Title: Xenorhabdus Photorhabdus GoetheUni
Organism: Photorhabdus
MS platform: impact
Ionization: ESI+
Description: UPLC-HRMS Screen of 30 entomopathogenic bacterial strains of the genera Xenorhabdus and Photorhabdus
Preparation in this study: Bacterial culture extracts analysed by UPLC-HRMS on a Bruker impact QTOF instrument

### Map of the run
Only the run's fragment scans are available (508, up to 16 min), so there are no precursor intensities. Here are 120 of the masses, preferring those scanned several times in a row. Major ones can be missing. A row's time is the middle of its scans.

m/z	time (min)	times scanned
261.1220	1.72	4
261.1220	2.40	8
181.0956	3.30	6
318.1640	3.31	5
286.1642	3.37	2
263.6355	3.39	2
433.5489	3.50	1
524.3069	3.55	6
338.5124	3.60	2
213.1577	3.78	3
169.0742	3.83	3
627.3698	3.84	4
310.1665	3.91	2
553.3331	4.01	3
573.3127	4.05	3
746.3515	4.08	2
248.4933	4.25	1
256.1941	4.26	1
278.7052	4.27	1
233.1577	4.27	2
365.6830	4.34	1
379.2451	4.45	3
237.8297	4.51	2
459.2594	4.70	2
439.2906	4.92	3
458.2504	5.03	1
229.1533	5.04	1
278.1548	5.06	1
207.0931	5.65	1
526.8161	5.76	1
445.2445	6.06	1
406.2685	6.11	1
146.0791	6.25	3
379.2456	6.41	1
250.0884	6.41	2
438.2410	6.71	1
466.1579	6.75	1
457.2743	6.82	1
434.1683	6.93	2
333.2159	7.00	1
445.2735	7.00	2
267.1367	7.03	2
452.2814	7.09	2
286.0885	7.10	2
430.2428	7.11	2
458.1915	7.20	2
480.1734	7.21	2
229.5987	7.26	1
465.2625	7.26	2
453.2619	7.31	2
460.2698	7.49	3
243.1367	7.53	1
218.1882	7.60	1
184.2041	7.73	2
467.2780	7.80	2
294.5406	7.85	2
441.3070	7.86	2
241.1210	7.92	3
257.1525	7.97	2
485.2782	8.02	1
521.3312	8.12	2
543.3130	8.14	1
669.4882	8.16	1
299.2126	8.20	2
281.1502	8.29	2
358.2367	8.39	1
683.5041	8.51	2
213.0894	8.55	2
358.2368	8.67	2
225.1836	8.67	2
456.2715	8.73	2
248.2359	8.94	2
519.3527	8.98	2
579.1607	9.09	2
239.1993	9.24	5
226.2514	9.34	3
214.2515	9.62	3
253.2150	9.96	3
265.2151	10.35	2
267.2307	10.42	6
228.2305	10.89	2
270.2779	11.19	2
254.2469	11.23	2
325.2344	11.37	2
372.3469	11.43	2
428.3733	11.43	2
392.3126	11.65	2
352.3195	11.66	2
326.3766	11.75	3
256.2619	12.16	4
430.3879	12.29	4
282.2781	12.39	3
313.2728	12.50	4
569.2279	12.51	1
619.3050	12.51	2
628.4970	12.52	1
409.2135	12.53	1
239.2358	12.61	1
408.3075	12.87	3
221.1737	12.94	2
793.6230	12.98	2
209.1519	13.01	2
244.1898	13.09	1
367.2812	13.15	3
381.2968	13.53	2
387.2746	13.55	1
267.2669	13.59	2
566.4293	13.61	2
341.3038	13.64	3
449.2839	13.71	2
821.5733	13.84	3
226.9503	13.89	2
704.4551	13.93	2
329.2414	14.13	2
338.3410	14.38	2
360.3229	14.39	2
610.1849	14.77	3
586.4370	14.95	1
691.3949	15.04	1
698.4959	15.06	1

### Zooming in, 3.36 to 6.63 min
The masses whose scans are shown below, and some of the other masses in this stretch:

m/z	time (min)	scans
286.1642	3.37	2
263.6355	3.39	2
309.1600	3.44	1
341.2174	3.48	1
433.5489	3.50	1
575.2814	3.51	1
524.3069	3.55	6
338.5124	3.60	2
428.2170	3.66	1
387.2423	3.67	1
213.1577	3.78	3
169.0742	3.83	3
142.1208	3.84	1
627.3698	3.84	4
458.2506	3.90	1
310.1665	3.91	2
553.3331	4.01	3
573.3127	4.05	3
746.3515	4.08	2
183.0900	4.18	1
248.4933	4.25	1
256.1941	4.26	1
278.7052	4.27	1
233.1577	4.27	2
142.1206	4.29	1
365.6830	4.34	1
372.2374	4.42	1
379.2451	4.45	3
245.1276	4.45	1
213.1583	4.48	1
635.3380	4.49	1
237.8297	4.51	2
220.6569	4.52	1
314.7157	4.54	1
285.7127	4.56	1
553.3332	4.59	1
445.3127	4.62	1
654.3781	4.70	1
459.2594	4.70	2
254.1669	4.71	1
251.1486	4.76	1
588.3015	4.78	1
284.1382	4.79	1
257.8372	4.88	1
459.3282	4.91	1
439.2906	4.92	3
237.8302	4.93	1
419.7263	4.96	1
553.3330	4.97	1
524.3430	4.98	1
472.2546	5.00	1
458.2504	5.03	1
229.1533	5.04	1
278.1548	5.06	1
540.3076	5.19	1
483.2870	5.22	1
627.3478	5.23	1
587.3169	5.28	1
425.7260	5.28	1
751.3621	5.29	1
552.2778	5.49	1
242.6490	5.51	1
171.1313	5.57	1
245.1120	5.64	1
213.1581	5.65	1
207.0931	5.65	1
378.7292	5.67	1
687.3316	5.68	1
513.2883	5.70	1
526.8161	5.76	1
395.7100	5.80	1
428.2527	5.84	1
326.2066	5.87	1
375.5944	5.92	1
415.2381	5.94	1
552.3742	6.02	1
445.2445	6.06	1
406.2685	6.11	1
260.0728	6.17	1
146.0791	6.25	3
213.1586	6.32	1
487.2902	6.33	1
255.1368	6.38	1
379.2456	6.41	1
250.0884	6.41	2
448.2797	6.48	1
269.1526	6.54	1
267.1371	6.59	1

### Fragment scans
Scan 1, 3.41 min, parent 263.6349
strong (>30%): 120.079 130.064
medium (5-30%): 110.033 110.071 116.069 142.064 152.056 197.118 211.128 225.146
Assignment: No confident formula. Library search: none.

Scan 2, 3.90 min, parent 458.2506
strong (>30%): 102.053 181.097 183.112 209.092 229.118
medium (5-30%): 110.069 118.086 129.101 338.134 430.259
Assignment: Low-mass fragments fit 118.086 C5H12NO2+, 102.053 C4H8NO2+. No confident formula. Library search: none.

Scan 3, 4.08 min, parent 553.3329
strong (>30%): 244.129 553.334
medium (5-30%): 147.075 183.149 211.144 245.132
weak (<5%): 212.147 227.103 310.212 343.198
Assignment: Tentatively CC(C)CC(N)C(=O)N1CCCC1C(=O)NC(C(=O)N1CCCC1C(=O)NC(CCC(N)=O)C(=O)O)C(C)C or a related isomer (C26H44N6O7, [M+H]+). (p = 0.54).
Peaks:
  553.334 precursor
  183.149 C10H19N2O+
  147.075 C5H11N2O3+

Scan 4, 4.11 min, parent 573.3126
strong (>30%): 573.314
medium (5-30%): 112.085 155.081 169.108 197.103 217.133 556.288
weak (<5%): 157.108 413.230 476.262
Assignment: Tentatively NC(N)=NCCCC(N)C(=O)NCC(=O)N1CCCC1C(=O)NC(Cc1ccccc1)C(=O)N1CCCC1C(=O)O or a related isomer (C27H40N8O6, [M+H]+). (p = 0.51). Likely class: Polypeptides.
Peaks:
  573.314 precursor
  556.288 C27H38N7O6+ (NH3 lost)
  476.262 C22H34N7O5+ (C5H7NO lost)
  217.133 C13H17N2O+
  157.108 C6H13N4O+
  155.081 C7H11N2O2+
  112.085 C5H10N3+
Structure candidates for C27H40N8O6 [M+H]+, most likely first:
  NC(N)=NCCCC(N)C(=O)NCC(=O)N1CCCC1C(=O)NC(Cc1ccccc1)C(=O)N1CCCC1C(=O)O, p=0.13
  other, p=0.87

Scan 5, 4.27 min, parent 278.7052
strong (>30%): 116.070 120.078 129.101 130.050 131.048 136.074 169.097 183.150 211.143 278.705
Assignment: No confident formula. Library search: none.

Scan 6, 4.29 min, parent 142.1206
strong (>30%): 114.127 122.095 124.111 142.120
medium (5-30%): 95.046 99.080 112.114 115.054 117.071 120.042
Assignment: Best ion formula, uncertain: C8H16NO+. (p = 0.59).
Peaks:
  142.120 precursor
  124.111 C8H14N+ (H2O lost)
  114.127 C7H16N+ (CO lost)
  99.080 C6H11O+ (C2H5N lost)

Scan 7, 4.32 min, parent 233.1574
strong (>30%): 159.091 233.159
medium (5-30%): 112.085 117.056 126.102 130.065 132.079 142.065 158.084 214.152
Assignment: No confident formula. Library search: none.

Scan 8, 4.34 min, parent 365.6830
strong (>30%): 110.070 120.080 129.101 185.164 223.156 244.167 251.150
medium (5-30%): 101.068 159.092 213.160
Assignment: Low-mass fragments fit 101.068 C4H9N2O+. No confident formula. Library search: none.

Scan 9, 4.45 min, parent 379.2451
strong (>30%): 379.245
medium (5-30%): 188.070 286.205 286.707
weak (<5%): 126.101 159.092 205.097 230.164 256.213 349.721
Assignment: No confident formula. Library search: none.

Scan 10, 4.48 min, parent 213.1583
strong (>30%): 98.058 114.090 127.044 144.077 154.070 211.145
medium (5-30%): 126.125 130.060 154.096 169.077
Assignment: Best ion formula, uncertain: C11H21N2O2+. This scan alone may not settle the call.

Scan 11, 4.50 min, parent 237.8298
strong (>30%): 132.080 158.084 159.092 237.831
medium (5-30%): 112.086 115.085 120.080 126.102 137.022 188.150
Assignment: No confident formula. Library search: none.

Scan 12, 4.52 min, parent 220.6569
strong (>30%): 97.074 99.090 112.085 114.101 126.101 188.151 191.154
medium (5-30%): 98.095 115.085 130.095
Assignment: No confident formula. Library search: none.

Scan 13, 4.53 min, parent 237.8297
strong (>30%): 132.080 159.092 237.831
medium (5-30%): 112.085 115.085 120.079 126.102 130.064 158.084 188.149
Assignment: No confident formula. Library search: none.

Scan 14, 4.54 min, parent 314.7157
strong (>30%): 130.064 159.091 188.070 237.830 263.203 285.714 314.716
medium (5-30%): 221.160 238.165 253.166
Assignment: No confident formula. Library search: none.

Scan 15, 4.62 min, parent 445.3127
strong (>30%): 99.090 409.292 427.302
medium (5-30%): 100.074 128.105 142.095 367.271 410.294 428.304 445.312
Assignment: Best ion formula, uncertain: C20H41N6O5+. Another ion of the same compound would help confirm this. (p = 0.78).
Peaks:
  445.312 precursor
  427.302 C20H39N6O4+ (H2O lost)
  409.292 C20H37N6O3+ (2 H2O lost)
  367.271 C19H35N4O3+ (CH6N2O2 lost)
  142.095 C6H12N3O+
  128.105 C7H14NO+
  99.090 C5H11N2+

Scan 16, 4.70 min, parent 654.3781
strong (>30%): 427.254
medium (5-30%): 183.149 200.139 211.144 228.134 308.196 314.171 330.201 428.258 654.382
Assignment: Tentatively CCC(C)C(NC(=O)C(N)CC(N)=O)C(=O)N1CCCC1C(=O)N1CCCC1C(=O)NC(CC(C)C)C(=O)NC(C(=O)O)C(C)O or a related isomer (C30H51N7O9, [M+H]+). (p = 0.52). Likely class: Polypeptides.
Peaks:
  654.382 precursor
  183.149 C10H19N2O+
Structure candidates for C30H51N7O9 [M+H]+, most likely first:
  CCC(C)C(NC(=O)C(N)CC(N)=O)C(=O)N1CCCC1C(=O)N1CCCC1C(=O)NC(CC(C)C)C(=O)NC(C(=O)O)C(C)O, p=0.37
  CC(C)CC(NC(=O)C1CCCN1C(=O)C1CCCN1C(=O)C(CC(C)C)NC(=O)C(N)CC(N)=O)C(=O)NC(C(=O)O)C(C)O, p=0.06
  other, p=0.57

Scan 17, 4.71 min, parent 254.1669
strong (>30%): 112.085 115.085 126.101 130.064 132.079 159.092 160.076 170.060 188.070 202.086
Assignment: No confident formula. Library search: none.

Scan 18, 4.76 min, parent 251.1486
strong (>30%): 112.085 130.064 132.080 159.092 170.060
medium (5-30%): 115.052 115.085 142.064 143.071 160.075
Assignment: Low-mass fragments fit 115.085 C5H11N2O+. Tentative formulas, best first: C12H19N4O2+ 0.25. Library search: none.

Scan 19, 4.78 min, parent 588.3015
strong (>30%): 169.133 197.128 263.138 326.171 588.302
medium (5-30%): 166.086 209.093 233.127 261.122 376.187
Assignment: Likely CC(C)C(NC(=O)C1CCCN1)C(=O)NC(CCC(=O)O)C(=O)N1CCCC1C(=O)NC(Cc1ccccc1)C(=O)O or a close isomer (C29H41N5O8, [M+H]+). (p = 0.76). Likely class: Polypeptides.
Peaks:
  588.302 precursor
  233.127 C13H17N2O2+
  209.093 C15H13O+
  197.128 C10H17N2O2+
  169.133 C9H17N2O+
  166.086 C9H12NO2+

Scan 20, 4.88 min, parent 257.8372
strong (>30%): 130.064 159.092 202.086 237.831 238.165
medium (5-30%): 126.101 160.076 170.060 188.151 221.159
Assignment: Neutral losses: HF to 237.831. No confident formula. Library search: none.

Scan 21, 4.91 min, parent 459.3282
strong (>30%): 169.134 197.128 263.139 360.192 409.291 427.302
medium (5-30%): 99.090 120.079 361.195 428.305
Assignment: Neutral losses: CH4O to 427.302. Low-mass fragments fit 169.134 C9H17N2O+, 99.090 C5H11N2+. No confident formula. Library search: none.

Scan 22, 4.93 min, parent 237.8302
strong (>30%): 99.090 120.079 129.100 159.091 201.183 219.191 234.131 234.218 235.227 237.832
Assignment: No confident formula. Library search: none.

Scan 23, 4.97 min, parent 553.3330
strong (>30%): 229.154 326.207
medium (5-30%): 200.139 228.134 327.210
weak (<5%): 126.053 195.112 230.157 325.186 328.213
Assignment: Tentatively CCC(C)C(NC(=O)C(N)CC(N)=O)C(=O)N1CCCC1C(=O)N1CCCC1C(=O)NC(CC(C)C)C(=O)O or a related isomer (C26H44N6O7, [M+H]+). (p = 0.52). Likely class: Polypeptides. This scan alone may not settle the call.
Structure candidates for C26H44N6O7 [M+H]+, most likely first:
  CCC(C)C(NC(=O)C(N)CC(N)=O)C(=O)N1CCCC1C(=O)N1CCCC1C(=O)NC(CC(C)C)C(=O)O, p=0.28
  CCC(C)C(NC(=O)C1CCCN1C(=O)C1CCCN1C(=O)C(NC(=O)C(N)CC(N)=O)C(C)CC)C(=O)O (in silico), p=0.08
  other, p=0.64

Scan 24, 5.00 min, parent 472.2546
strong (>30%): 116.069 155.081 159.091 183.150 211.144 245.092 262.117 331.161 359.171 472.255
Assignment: Low-mass fragments fit 116.069 C5H10NO2+. No confident formula. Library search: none.

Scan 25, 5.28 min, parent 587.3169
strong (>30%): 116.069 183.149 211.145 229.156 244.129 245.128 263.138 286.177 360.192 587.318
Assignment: Likely formula C29H42N6O7 ([M+H]+, ion C29H43N6O7+). (p = 0.90). Likely class: Polypeptides. This scan alone may not settle the call.
Peaks:
  587.318 precursor
  286.177 C18H24NO2+
  229.156 C16H21O+
  211.145 C16H19+
  183.149 C10H19N2O+
  116.069 C5H10NO2+
Structure candidates for C29H42N6O7 [M+H]+, most likely first:
  CC(C)CC(NC(=O)C1CCCN1C(=O)C(Cc1ccccc1)NC(=O)C1CCCN1C(=O)CN)C(=O)NCC(=O)O (in silico), p=0.10
  CCC(C)C(NC(=O)C1CCCN1C(=O)C(Cc1ccccc1)NC(=O)C1CCCN1C(=O)CN)C(=O)NCC(=O)O (in silico), p=0.05
  other, p=0.85

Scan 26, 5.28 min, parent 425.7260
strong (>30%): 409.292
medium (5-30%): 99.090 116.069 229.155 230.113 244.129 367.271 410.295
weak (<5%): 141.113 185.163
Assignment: Low-mass fragments fit 116.069 C5H10NO2+, 99.090 C5H11N2+. No confident formula. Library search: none.

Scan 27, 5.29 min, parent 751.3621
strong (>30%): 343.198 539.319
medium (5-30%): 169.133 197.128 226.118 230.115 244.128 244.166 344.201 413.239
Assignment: Tentatively CC(C)C(NC(=O)C1CCCN1C(=O)C(N)Cc1ccc(O)cc1)C(=O)NC(CCC(=O)O)C(=O)N1CCCC1C(=O)NC(Cc1ccccc1)C(=O)O or a related isomer (C38H50N6O10, [M+H]+). This scan alone may not settle the call. (p = 0.54).
Peaks:
  244.166 C16H22NO+
  230.115 C14H16NO2+
  226.118 C10H16N3O3+
  197.128 C10H17N2O2+
  169.133 C9H17N2O+

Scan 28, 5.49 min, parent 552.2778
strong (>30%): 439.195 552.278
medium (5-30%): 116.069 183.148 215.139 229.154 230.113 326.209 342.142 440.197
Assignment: Likely formula C27H39N5O6 ([M+Na]+, ion C27H39N5NaO6+). This scan alone may not settle the call. (p = 0.90).
Peaks:
  552.278 precursor
  183.148 C10H19N2O+
  116.069 C5H10NO2+
Structure candidates for C27H39N5O6 [M+Na]+, most likely first:
  CCC(C)C(NC(=O)C1CCCN1C(=O)C(Cc1ccccc1)NC(=O)C1CCCN1C(=O)CN)C(=O)O, p=0.09
  CC(C)CC(NC(=O)C1CCCN1C(=O)C(Cc1ccccc1)NC(=O)C1CCCN1C(=O)CN)C(=O)O, p=0.04
  other, p=0.87

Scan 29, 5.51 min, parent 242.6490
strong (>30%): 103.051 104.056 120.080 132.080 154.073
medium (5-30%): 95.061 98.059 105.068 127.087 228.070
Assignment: No confident formula. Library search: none.

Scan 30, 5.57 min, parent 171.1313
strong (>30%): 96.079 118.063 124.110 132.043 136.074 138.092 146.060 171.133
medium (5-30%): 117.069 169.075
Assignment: No confident formula. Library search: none.

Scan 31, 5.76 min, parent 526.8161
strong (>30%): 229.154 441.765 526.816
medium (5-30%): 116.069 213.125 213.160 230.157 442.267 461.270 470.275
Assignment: Low-mass fragments fit 116.069 C5H10NO2+. No confident formula. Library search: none.

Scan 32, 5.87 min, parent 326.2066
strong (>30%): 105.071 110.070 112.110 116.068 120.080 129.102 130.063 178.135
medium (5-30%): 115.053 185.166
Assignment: Best ion formula, uncertain: C16H28N3O4+. This spectrum alone may not be enough to confirm it. (p = 0.67).
Peaks:
  130.063 C9H8N+
  129.102 C6H13N2O+ (C10H15NO3 lost)
  120.080 C8H10N+
  116.068 C5H10NO2+
  115.053 C9H7+
  112.110 C7H14N+
  110.070 C5H8N3+
  105.071 C8H9+

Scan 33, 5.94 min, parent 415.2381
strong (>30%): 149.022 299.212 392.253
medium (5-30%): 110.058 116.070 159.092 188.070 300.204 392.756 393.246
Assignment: Low-mass fragments fit 116.070 C5H10NO2+. No confident formula. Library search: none.

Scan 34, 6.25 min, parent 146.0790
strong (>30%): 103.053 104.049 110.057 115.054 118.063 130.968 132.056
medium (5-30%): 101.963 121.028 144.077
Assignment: Best ion formula, uncertain: C6H12NO3+. This scan alone may not settle the call. Much of the strong signal is not assigned to this ion.

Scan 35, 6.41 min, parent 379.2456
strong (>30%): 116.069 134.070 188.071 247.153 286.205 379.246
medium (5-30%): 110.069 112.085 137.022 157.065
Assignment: Low-mass fragments fit 116.069 C5H10NO2+. No confident formula. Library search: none.

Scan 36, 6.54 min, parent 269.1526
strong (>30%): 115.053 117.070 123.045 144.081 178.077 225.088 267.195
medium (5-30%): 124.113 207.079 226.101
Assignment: Low-mass fragments fit 124.113 C8H14N+. No confident formula. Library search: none.

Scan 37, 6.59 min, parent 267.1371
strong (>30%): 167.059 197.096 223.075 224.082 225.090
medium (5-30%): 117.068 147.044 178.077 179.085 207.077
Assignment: Best ion formula, uncertain: C18H19O2+. (p = 0.57).
Peaks:
  225.090 C15H13O2+ (C3H6 lost)
  223.075 C15H11O2+ (C3H8 lost)
  207.077 C15H11O+ (C3H8O lost)
  197.096 C14H13O+ (C4H6O lost)
  179.085 C14H11+ (C4H8O2 lost)
  147.044 C9H7O2+ (C9H12 lost)
  117.068 C9H9+ (C9H10O2 lost)

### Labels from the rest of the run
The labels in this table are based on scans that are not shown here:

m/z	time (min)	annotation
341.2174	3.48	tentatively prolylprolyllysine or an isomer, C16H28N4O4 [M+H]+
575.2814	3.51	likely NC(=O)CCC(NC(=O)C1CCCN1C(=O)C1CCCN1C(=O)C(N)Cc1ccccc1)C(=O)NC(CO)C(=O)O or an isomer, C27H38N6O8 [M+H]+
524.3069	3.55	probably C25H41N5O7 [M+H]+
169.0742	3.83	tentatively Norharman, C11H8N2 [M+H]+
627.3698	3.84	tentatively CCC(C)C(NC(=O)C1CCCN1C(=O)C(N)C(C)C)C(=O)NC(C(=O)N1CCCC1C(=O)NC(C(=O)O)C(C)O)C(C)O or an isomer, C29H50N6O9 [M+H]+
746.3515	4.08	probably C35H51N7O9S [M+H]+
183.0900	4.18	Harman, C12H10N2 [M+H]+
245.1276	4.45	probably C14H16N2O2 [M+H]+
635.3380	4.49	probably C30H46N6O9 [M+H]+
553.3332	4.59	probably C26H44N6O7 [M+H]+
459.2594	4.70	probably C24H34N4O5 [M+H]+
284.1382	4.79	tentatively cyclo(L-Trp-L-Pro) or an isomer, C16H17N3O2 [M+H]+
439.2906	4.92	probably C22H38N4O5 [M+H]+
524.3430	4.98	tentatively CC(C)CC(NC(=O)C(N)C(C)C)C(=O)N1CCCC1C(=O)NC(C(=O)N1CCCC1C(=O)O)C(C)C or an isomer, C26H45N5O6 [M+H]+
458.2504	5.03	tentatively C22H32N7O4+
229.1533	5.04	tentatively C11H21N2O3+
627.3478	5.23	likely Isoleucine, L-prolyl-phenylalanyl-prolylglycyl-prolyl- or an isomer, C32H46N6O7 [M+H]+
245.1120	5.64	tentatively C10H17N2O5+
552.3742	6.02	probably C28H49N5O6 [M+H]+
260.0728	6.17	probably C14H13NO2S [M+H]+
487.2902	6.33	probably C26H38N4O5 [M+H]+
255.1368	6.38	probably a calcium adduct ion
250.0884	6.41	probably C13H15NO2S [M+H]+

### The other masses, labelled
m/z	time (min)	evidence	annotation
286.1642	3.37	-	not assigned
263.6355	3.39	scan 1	not assigned
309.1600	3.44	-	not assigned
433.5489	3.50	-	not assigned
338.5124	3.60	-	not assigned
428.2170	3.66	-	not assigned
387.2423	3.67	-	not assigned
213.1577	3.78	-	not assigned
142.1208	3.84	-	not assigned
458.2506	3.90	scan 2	not assigned
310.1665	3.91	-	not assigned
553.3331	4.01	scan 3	tentatively CC(C)CC(N)C(=O)N1CCCC1C(=O)NC(C(=O)N1CCCC1C(=O)NC(CCC(N)=O)C(=O)O)C(C)C or an isomer, C26H44N6O7 [M+H]+
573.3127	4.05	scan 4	tentatively NC(N)=NCCCC(N)C(=O)NCC(=O)N1CCCC1C(=O)NC(Cc1ccccc1)C(=O)N1CCCC1C(=O)O or an isomer, C27H40N8O6 [M+H]+
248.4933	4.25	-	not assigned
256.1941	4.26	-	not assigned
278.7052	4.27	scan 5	not assigned
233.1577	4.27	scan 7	not assigned
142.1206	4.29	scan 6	tentatively C8H16NO+
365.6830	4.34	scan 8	not assigned
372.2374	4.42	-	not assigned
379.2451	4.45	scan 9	not assigned
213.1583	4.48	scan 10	tentatively C11H21N2O2+
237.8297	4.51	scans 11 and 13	not assigned
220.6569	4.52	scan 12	not assigned
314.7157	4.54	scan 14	not assigned
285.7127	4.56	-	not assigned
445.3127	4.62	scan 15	tentatively C20H41N6O5+
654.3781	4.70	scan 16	tentatively CCC(C)C(NC(=O)C(N)CC(N)=O)C(=O)N1CCCC1C(=O)N1CCCC1C(=O)NC(CC(C)C)C(=O)NC(C(=O)O)C(C)O or an isomer, C30H51N7O9 [M+H]+
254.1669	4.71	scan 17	not assigned
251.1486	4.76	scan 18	not assigned
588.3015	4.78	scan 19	likely CC(C)C(NC(=O)C1CCCN1)C(=O)NC(CCC(=O)O)C(=O)N1CCCC1C(=O)NC(Cc1ccccc1)C(=O)O or an isomer, C29H41N5O8 [M+H]+
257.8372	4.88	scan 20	not assigned
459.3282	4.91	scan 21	not assigned
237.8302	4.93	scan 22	not assigned
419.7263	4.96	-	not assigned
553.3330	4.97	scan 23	tentatively CCC(C)C(NC(=O)C(N)CC(N)=O)C(=O)N1CCCC1C(=O)N1CCCC1C(=O)NC(CC(C)C)C(=O)O or an isomer, C26H44N6O7 [M+H]+
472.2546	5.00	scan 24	not assigned
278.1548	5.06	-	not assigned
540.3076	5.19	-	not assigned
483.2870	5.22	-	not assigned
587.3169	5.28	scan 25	probably C29H42N6O7 [M+H]+
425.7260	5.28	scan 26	not assigned
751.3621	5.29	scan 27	tentatively CC(C)C(NC(=O)C1CCCN1C(=O)C(N)Cc1ccc(O)cc1)C(=O)NC(CCC(=O)O)C(=O)N1CCCC1C(=O)NC(Cc1ccccc1)C(=O)O or an isomer, C38H50N6O10 [M+H]+
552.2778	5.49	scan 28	probably C27H39N5O6 [M+Na]+
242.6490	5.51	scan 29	not assigned
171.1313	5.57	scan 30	not assigned
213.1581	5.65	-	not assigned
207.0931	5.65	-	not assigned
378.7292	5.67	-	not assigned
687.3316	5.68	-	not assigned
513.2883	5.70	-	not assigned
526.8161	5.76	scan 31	not assigned
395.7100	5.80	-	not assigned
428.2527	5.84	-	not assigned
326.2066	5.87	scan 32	tentatively C16H28N3O4+
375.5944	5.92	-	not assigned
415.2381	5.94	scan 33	not assigned
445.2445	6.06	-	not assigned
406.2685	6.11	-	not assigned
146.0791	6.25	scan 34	tentatively C6H12NO3+ (the spectrum may be mixed)
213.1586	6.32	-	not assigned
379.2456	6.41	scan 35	not assigned
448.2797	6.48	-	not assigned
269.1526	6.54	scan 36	not assigned
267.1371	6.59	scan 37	tentatively C18H19O2+